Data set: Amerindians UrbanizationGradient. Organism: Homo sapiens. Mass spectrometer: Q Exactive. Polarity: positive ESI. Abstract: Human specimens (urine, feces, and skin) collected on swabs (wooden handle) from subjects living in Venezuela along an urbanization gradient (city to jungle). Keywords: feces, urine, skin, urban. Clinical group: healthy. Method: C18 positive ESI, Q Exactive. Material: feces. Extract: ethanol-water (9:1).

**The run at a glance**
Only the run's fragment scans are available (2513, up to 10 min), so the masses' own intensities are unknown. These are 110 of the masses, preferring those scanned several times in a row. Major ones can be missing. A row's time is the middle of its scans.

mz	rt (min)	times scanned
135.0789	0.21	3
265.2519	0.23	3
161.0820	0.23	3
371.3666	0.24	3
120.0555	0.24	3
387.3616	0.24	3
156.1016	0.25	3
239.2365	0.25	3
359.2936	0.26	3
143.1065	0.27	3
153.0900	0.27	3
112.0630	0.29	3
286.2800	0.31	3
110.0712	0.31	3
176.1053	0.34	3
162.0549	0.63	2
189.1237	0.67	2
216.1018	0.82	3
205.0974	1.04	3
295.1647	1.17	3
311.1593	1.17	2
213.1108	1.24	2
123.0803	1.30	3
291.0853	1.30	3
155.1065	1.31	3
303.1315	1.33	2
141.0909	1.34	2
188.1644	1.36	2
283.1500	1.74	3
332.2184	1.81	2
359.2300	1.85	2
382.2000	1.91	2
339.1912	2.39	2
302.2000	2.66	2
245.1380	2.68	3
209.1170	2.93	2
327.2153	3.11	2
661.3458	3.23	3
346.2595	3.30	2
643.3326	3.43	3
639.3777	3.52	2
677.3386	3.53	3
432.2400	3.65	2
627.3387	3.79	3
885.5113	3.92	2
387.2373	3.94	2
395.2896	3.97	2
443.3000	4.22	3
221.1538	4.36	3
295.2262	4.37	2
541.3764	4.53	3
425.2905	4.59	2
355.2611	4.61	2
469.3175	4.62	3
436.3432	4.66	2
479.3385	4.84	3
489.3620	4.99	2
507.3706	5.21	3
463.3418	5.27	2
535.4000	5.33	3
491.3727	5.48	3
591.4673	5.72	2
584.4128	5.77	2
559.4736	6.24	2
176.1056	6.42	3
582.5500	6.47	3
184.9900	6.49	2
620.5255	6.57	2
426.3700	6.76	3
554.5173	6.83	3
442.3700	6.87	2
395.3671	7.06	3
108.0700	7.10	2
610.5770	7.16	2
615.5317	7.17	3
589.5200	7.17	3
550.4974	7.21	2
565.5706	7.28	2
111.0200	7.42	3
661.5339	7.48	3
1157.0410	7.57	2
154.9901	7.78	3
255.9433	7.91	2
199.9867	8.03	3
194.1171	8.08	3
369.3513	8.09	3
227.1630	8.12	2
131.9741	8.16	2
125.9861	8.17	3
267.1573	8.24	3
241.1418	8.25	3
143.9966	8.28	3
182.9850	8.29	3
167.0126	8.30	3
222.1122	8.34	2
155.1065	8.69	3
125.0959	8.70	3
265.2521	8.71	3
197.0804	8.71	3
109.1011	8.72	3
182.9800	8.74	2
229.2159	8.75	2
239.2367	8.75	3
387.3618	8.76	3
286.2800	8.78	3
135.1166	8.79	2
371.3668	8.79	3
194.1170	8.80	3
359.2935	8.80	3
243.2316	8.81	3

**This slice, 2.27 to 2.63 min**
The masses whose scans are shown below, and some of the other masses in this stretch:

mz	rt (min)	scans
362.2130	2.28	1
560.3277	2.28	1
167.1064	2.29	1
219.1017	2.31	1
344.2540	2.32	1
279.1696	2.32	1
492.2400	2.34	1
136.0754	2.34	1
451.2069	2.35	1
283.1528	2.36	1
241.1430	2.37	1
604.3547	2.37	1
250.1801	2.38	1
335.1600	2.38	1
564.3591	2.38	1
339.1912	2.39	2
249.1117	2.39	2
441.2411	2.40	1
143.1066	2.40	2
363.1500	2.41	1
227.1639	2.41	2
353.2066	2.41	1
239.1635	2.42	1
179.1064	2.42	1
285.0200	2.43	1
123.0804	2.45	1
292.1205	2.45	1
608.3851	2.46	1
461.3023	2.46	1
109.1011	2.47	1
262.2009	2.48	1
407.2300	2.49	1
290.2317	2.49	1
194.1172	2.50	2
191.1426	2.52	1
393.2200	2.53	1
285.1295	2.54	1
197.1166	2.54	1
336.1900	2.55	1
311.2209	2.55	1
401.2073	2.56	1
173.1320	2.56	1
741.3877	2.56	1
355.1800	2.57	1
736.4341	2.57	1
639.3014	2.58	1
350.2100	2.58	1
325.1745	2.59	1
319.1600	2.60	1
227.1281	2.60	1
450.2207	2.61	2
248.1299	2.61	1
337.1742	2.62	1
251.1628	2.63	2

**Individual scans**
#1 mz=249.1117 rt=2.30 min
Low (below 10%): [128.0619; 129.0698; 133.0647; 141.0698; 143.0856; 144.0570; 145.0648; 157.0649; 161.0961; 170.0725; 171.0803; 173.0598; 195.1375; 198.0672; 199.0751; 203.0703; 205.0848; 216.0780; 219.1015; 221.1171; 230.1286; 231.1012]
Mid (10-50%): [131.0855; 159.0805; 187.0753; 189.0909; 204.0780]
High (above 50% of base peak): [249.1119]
Assigned ions: 187.0753 C12H11O2+, 159.0805 C11H11O+, 131.0855 C10H11+. The ion is C14H17O4+.

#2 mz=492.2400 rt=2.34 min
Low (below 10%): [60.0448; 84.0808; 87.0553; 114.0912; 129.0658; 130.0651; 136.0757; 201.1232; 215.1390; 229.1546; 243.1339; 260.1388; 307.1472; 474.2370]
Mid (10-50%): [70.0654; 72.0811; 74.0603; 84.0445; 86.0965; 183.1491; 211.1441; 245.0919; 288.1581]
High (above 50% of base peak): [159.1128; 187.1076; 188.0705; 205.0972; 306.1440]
By mass alone: 86.0965 C5H12N+, 84.0445 C4H6NO+, 74.0603 C3H8NO+, 72.0811 C4H10N+, 70.0654 C4H8N+. Often a marker: 70.0654 (proline immonium); isomers are possible. No formula scored well. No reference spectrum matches.

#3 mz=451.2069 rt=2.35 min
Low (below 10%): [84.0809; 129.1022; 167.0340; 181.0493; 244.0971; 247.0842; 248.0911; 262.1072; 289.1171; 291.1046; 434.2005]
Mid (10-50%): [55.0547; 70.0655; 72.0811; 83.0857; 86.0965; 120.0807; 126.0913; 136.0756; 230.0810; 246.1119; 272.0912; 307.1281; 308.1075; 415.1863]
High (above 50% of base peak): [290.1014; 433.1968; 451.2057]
Mass differences fit H2O to 433.1968, 2 H2O to 415.1863. Peaks explained: 433.1968 C22H29N2O7+, 415.1863 C22H27N2O6+, 307.1281 C15H19N2O5+, 290.1014 C15H16NO5+, 126.0913 C7H12NO+, 83.0857 C6H11+. Tentative composition C22H31N2O8+.

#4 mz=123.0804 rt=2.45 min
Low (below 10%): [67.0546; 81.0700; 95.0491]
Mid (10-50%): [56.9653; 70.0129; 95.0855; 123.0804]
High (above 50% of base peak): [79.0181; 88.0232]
Assigned product ions: 95.0855 C7H11+, 81.0700 C6H9+, 79.0181 C5H3O+. Likely formula C8H10O ([M+H]+, ion C8H11O+).

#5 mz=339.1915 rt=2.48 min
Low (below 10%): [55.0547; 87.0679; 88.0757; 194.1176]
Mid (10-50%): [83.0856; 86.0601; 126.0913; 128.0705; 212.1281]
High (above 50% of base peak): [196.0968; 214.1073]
Assigned ions: 214.1073 C10H16NO4+, 196.0968 C10H14NO3+. Formula only (level 4): C17H26N2O5, [M+H]+.

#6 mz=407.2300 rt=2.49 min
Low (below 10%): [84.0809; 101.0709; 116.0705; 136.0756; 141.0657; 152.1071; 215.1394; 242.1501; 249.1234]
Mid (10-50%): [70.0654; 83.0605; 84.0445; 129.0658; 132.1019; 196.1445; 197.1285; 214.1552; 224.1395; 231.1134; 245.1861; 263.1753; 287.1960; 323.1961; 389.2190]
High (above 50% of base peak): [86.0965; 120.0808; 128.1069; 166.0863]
Mass differences fit H2O to 389.2190. Assigned product ions: 197.1285 C10H17N2O2+, 196.1445 C10H18N3O+, 166.0863 C9H12NO2+, 128.1069 C7H14NO+, 120.0808 C8H10N+, 86.0965 C5H12N+. [M+H]+ of C20H30N4O5; a weak lead is Gln-Leu-Phe, CC(C)CC(NC(=O)C(N)CCC(N)=O)C(=O)NC(Cc1ccccc1)C(=O)O or something close to it. Likely class: Polypeptides.

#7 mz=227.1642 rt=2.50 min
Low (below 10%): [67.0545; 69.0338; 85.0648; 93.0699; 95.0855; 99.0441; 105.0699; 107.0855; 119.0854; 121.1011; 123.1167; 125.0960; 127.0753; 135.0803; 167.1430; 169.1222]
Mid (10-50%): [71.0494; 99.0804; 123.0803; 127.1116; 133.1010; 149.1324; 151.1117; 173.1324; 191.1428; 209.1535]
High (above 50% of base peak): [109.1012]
Fragments: 127.1116 C8H15O+, 109.1012 C8H13+. The ion is C13H23O3+.

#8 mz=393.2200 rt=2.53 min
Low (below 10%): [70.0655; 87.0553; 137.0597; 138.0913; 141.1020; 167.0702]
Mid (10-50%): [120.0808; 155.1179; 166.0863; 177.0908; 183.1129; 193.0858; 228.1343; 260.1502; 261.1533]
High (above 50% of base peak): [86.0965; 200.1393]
By mass alone: 120.0808 C8H10N+, 87.0553 C3H7N2O+, 86.0965 C5H12N+. Often a marker: 120.0808 (phenylalanine immonium), 86.0965 (leucine or isoleucine immonium); isomers are possible. Formula candidates: C21H33N2O3S+, score 0.16. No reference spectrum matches.

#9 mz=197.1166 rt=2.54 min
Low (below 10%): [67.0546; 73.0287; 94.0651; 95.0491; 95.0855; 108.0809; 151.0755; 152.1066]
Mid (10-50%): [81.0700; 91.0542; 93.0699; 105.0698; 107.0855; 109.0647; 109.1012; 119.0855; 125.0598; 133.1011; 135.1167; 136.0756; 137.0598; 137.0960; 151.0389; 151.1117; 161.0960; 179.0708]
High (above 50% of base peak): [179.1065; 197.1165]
Mass differences fit H2O to 179.1065, 2 H2O to 161.0960, CH2O2 to 151.1117, C2H4O2 to 137.0960. Peaks explained: 179.1065 C11H15O2+, 161.0960 C11H13O+, 151.1117 C10H15O+, 137.0960 C9H13O+, 137.0598 C8H9O2+, 107.0855 C8H11+. Likely Loliolide, CC1(C)CC(O)CC2(C)OC(=O)C=C12 (C11H16O3, [M+H]+). Likely class: Benzofurans.
Candidates for C11H16O3 [M+H]+, with the chance of each:
Loliolide, CC1(C)CC(O)CC2(C)OC(=O)C=C12 (0.81)
not listed (0.19)

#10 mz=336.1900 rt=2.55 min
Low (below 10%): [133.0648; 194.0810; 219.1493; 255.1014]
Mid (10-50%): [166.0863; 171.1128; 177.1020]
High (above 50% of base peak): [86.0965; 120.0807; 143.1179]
Assigned product ions: 166.0863 C9H12NO2+, 143.1179 C7H15N2O+, 120.0807 C8H10N+, 86.0965 C5H12N+. [M+H]+ of C17H25N3O4; a weak lead is Gly-Leu-Phe, CC(C)CC(NC(=O)CN)C(=O)NC(Cc1ccccc1)C(=O)O or something close to it.
Candidates for C17H25N3O4 [M+H]+, with the chance of each:
Gly-Leu-Phe, CC(C)CC(NC(=O)CN)C(=O)NC(Cc1ccccc1)C(=O)O (0.29)
Gly-Phe-Leu, CC(C)CC(NC(=O)C(Cc1ccccc1)NC(=O)CN)C(=O)O (0.05)
Gly-Phe-Ile, CCC(C)C(NC(=O)C(Cc1ccccc1)NC(=O)CN)C(=O)O (0.05)
Gly-Ile-Phe, CCC(C)C(NC(=O)CN)C(=O)NC(Cc1ccccc1)C(=O)O (0.05)
not listed (0.56)

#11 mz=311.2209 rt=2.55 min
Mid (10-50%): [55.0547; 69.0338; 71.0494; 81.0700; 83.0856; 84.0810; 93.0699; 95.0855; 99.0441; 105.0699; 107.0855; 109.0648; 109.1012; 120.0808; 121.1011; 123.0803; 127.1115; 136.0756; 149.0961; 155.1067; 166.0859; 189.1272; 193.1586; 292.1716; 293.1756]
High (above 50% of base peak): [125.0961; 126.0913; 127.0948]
By mass alone: 120.0808 C8H10N+, 107.0855 C8H11+, 93.0699 C7H9+, 83.0856 C6H11+, 55.0547 C4H7+. Often a marker: 120.0808 (phenylalanine immonium); isomers are possible. No formula scored well. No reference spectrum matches.

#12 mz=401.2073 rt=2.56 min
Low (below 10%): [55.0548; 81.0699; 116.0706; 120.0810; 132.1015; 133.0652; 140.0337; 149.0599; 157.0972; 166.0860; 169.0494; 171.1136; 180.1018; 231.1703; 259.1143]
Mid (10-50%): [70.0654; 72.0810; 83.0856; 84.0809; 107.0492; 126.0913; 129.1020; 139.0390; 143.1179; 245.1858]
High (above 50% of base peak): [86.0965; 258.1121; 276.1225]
Likely formula C22H28N2O5 ([M+H]+, ion C22H29N2O5+). Likely class: Phenols. This scan alone may not settle the call.
Candidates for C22H28N2O5 [M+H]+, with the chance of each:
O=C(CCc1ccc(O)cc1)NCCCCNC(=O)CCc1ccc(O)c(O)c1 (in silico) (0.17)
not listed (0.83)

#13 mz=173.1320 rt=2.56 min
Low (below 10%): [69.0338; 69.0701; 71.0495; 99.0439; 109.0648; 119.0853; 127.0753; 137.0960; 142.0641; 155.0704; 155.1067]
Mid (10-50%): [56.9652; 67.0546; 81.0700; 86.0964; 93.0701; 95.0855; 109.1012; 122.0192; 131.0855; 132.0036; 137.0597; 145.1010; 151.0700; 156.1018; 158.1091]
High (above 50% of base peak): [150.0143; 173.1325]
Mass differences fit C2H4 to 145.1010, C3H6 to 131.0855, C6H6 to 95.0855. By mass alone: 145.1010 C11H13+, 131.0855 C10H11+, 109.1012 C8H13+, 95.0855 C7H11+, 67.0546 C5H7+. No formula scored well. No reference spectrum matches.

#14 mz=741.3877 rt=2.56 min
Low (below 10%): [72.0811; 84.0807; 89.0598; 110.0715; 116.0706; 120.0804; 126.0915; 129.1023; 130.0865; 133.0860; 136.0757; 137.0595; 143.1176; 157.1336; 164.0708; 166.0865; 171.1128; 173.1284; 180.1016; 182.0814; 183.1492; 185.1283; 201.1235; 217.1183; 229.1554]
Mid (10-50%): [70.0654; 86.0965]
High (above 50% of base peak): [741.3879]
By mass alone: 120.0804 C8H10N+, 86.0965 C5H12N+, 84.0807 C5H10N+, 72.0811 C4H10N+, 70.0654 C4H8N+. Often a marker: 120.0804 (phenylalanine immonium), 86.0965 (leucine or isoleucine immonium), 84.0807 (lysine or pipecolate immonium); isomers are possible. No formula scored well. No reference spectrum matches.

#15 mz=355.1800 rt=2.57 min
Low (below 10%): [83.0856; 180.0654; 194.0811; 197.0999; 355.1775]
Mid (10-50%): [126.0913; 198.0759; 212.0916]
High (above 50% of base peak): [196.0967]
Tentative composition C14H28NO9+. What was isolated is the M+1 isotope of that ion.

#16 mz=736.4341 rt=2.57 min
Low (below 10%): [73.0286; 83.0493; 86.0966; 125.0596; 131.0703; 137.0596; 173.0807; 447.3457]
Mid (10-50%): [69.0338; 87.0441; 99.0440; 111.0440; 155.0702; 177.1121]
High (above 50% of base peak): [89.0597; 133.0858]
Fragment formulas: 177.1121 C8H17O4+, 155.0702 C8H11O3+, 111.0440 C6H7O2+, 99.0440 C5H7O2+, 89.0597 C4H9O2+, 87.0441 C4H7O2+. Likely formula C32H62O17 ([M+NH4]+, ion C32H66NO17+).
Candidates for C32H62O17 [M+NH4]+, with the chance of each:
OCCOCCOCCOCCOCCOCCOCCOC1COC2C(OCCOCCOCCOCCOCCOCCO)COC12 (in silico) (0.12)
not listed (0.88)

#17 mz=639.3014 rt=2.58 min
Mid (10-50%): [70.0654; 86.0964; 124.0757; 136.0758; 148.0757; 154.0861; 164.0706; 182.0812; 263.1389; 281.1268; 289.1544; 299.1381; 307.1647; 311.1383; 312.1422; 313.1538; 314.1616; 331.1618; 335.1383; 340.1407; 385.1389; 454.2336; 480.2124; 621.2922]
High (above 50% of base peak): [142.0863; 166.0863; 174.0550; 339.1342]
Mass differences fit H2O to 621.2922. Fragments: 339.1342 C19H19N2O4+, 174.0550 C10H8NO2+, 166.0863 C9H12NO2+, 142.0863 C7H12NO2+. Likely formula C33H42N4O9 ([M+H]+, ion C33H43N4O9+).

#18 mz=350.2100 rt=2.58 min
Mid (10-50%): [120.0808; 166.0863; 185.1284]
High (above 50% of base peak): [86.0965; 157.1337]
By mass alone: 120.0808 C8H10N+, 86.0965 C5H12N+. Often a marker: 120.0808 (phenylalanine immonium), 86.0965 (leucine or isoleucine immonium); isomers are possible. Formula candidates: C15H32N3O4S+, score 0.10. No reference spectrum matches.

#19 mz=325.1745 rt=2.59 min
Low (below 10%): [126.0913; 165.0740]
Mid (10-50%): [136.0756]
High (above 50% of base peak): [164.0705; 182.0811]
Tentative composition C16H25N2O5+. Another ion of the same compound would help confirm this.

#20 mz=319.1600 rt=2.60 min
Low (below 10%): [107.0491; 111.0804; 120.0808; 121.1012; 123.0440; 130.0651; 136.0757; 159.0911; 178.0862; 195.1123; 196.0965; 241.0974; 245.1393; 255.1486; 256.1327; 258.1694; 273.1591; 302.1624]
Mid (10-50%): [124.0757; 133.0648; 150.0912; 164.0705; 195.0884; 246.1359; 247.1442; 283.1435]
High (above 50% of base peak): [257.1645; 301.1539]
By mass alone: 130.0651 C9H8N+, 120.0808 C8H10N+. No formula scored well. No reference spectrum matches.

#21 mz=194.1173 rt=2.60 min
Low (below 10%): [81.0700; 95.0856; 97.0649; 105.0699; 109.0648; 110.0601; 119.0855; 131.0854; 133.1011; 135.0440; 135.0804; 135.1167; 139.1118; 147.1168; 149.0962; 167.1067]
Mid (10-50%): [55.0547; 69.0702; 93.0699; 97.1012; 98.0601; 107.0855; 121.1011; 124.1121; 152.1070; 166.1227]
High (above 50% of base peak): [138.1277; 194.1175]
Fragments: 166.1227 C10H16NO+, 138.1277 C9H16N+. Tentative composition C11H16NO2+.

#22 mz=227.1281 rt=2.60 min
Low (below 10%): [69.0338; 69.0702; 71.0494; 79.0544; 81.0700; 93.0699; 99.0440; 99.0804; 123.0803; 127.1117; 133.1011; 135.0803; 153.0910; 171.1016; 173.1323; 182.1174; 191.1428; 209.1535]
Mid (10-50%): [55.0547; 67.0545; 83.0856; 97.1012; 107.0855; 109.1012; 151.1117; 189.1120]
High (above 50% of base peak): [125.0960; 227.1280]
Assigned product ions: 189.1120 C9H17O4+, 125.0960 C8H13O+, 109.1012 C8H13+, 107.0855 C8H11+, 97.1012 C7H13+, 67.0545 C5H7+. The ion is C12H19O4+.

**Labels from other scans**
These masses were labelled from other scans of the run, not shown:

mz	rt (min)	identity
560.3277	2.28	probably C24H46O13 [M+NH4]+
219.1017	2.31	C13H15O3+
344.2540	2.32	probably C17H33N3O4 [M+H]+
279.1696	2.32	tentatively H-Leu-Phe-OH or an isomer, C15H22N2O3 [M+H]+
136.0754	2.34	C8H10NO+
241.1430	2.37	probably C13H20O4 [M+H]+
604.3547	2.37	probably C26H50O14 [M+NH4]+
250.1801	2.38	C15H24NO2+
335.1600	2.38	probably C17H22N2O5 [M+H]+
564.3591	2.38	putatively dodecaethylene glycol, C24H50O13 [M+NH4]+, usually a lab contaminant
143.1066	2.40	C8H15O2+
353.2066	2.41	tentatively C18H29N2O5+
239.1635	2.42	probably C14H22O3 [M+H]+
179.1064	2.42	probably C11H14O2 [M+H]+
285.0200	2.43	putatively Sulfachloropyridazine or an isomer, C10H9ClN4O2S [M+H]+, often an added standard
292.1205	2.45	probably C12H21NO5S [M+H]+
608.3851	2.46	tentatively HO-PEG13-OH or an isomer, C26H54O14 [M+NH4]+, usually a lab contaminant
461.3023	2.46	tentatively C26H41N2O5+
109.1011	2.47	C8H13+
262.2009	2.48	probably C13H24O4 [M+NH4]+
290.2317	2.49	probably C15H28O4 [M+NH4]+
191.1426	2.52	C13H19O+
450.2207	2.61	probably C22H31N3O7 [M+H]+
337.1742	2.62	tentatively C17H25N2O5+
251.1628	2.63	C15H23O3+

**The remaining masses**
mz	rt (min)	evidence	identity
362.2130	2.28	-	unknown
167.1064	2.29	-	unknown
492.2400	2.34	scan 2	unknown
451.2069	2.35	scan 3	tentatively C22H31N2O8+
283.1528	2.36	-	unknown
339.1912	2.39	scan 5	probably C17H26N2O5 [M+H]+
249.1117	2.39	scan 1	C14H17O4+
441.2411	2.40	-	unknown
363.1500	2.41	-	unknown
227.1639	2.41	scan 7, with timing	probably [M+H-H2O]+ of the molecule that gives 262.2009 (C13H24O4)
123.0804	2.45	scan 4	probably C8H10O [M+H]+
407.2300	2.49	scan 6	tentatively Gln-Leu-Phe or an isomer, C20H30N4O5 [M+H]+
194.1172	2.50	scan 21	tentatively C11H16NO2+
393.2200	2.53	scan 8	unknown
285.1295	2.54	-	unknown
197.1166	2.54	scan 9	likely Loliolide, C11H16O3 [M+H]+
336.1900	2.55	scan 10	tentatively Gly-Leu-Phe or an isomer, C17H25N3O4 [M+H]+
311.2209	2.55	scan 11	unknown
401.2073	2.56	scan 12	probably C22H28N2O5 [M+H]+
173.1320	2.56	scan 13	unknown
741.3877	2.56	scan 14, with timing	probably [M+Na]+ of the molecule that gives 736.4341 (C32H62O17)
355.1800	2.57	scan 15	perhaps an isotope peak of C14H28NO9+
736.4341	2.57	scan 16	probably C32H62O17 [M+NH4]+
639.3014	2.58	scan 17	probably C33H42N4O9 [M+H]+
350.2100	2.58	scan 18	unknown
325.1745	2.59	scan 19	tentatively C16H25N2O5+
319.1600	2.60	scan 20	unknown
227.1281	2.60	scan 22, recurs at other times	C12H19O4+ (perhaps background, or a peak's tail)
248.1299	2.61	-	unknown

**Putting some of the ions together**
- At 2.48 min, 2 masses probably come from one molecule, C13H24O4: 262.2009 [M+NH4]+ and 227.1639 [M+H-H2O]+.
- At 2.57 min, 2 masses probably come from one molecule, C32H62O17: 736.4341 [M+NH4]+ and 741.3877 [M+Na]+.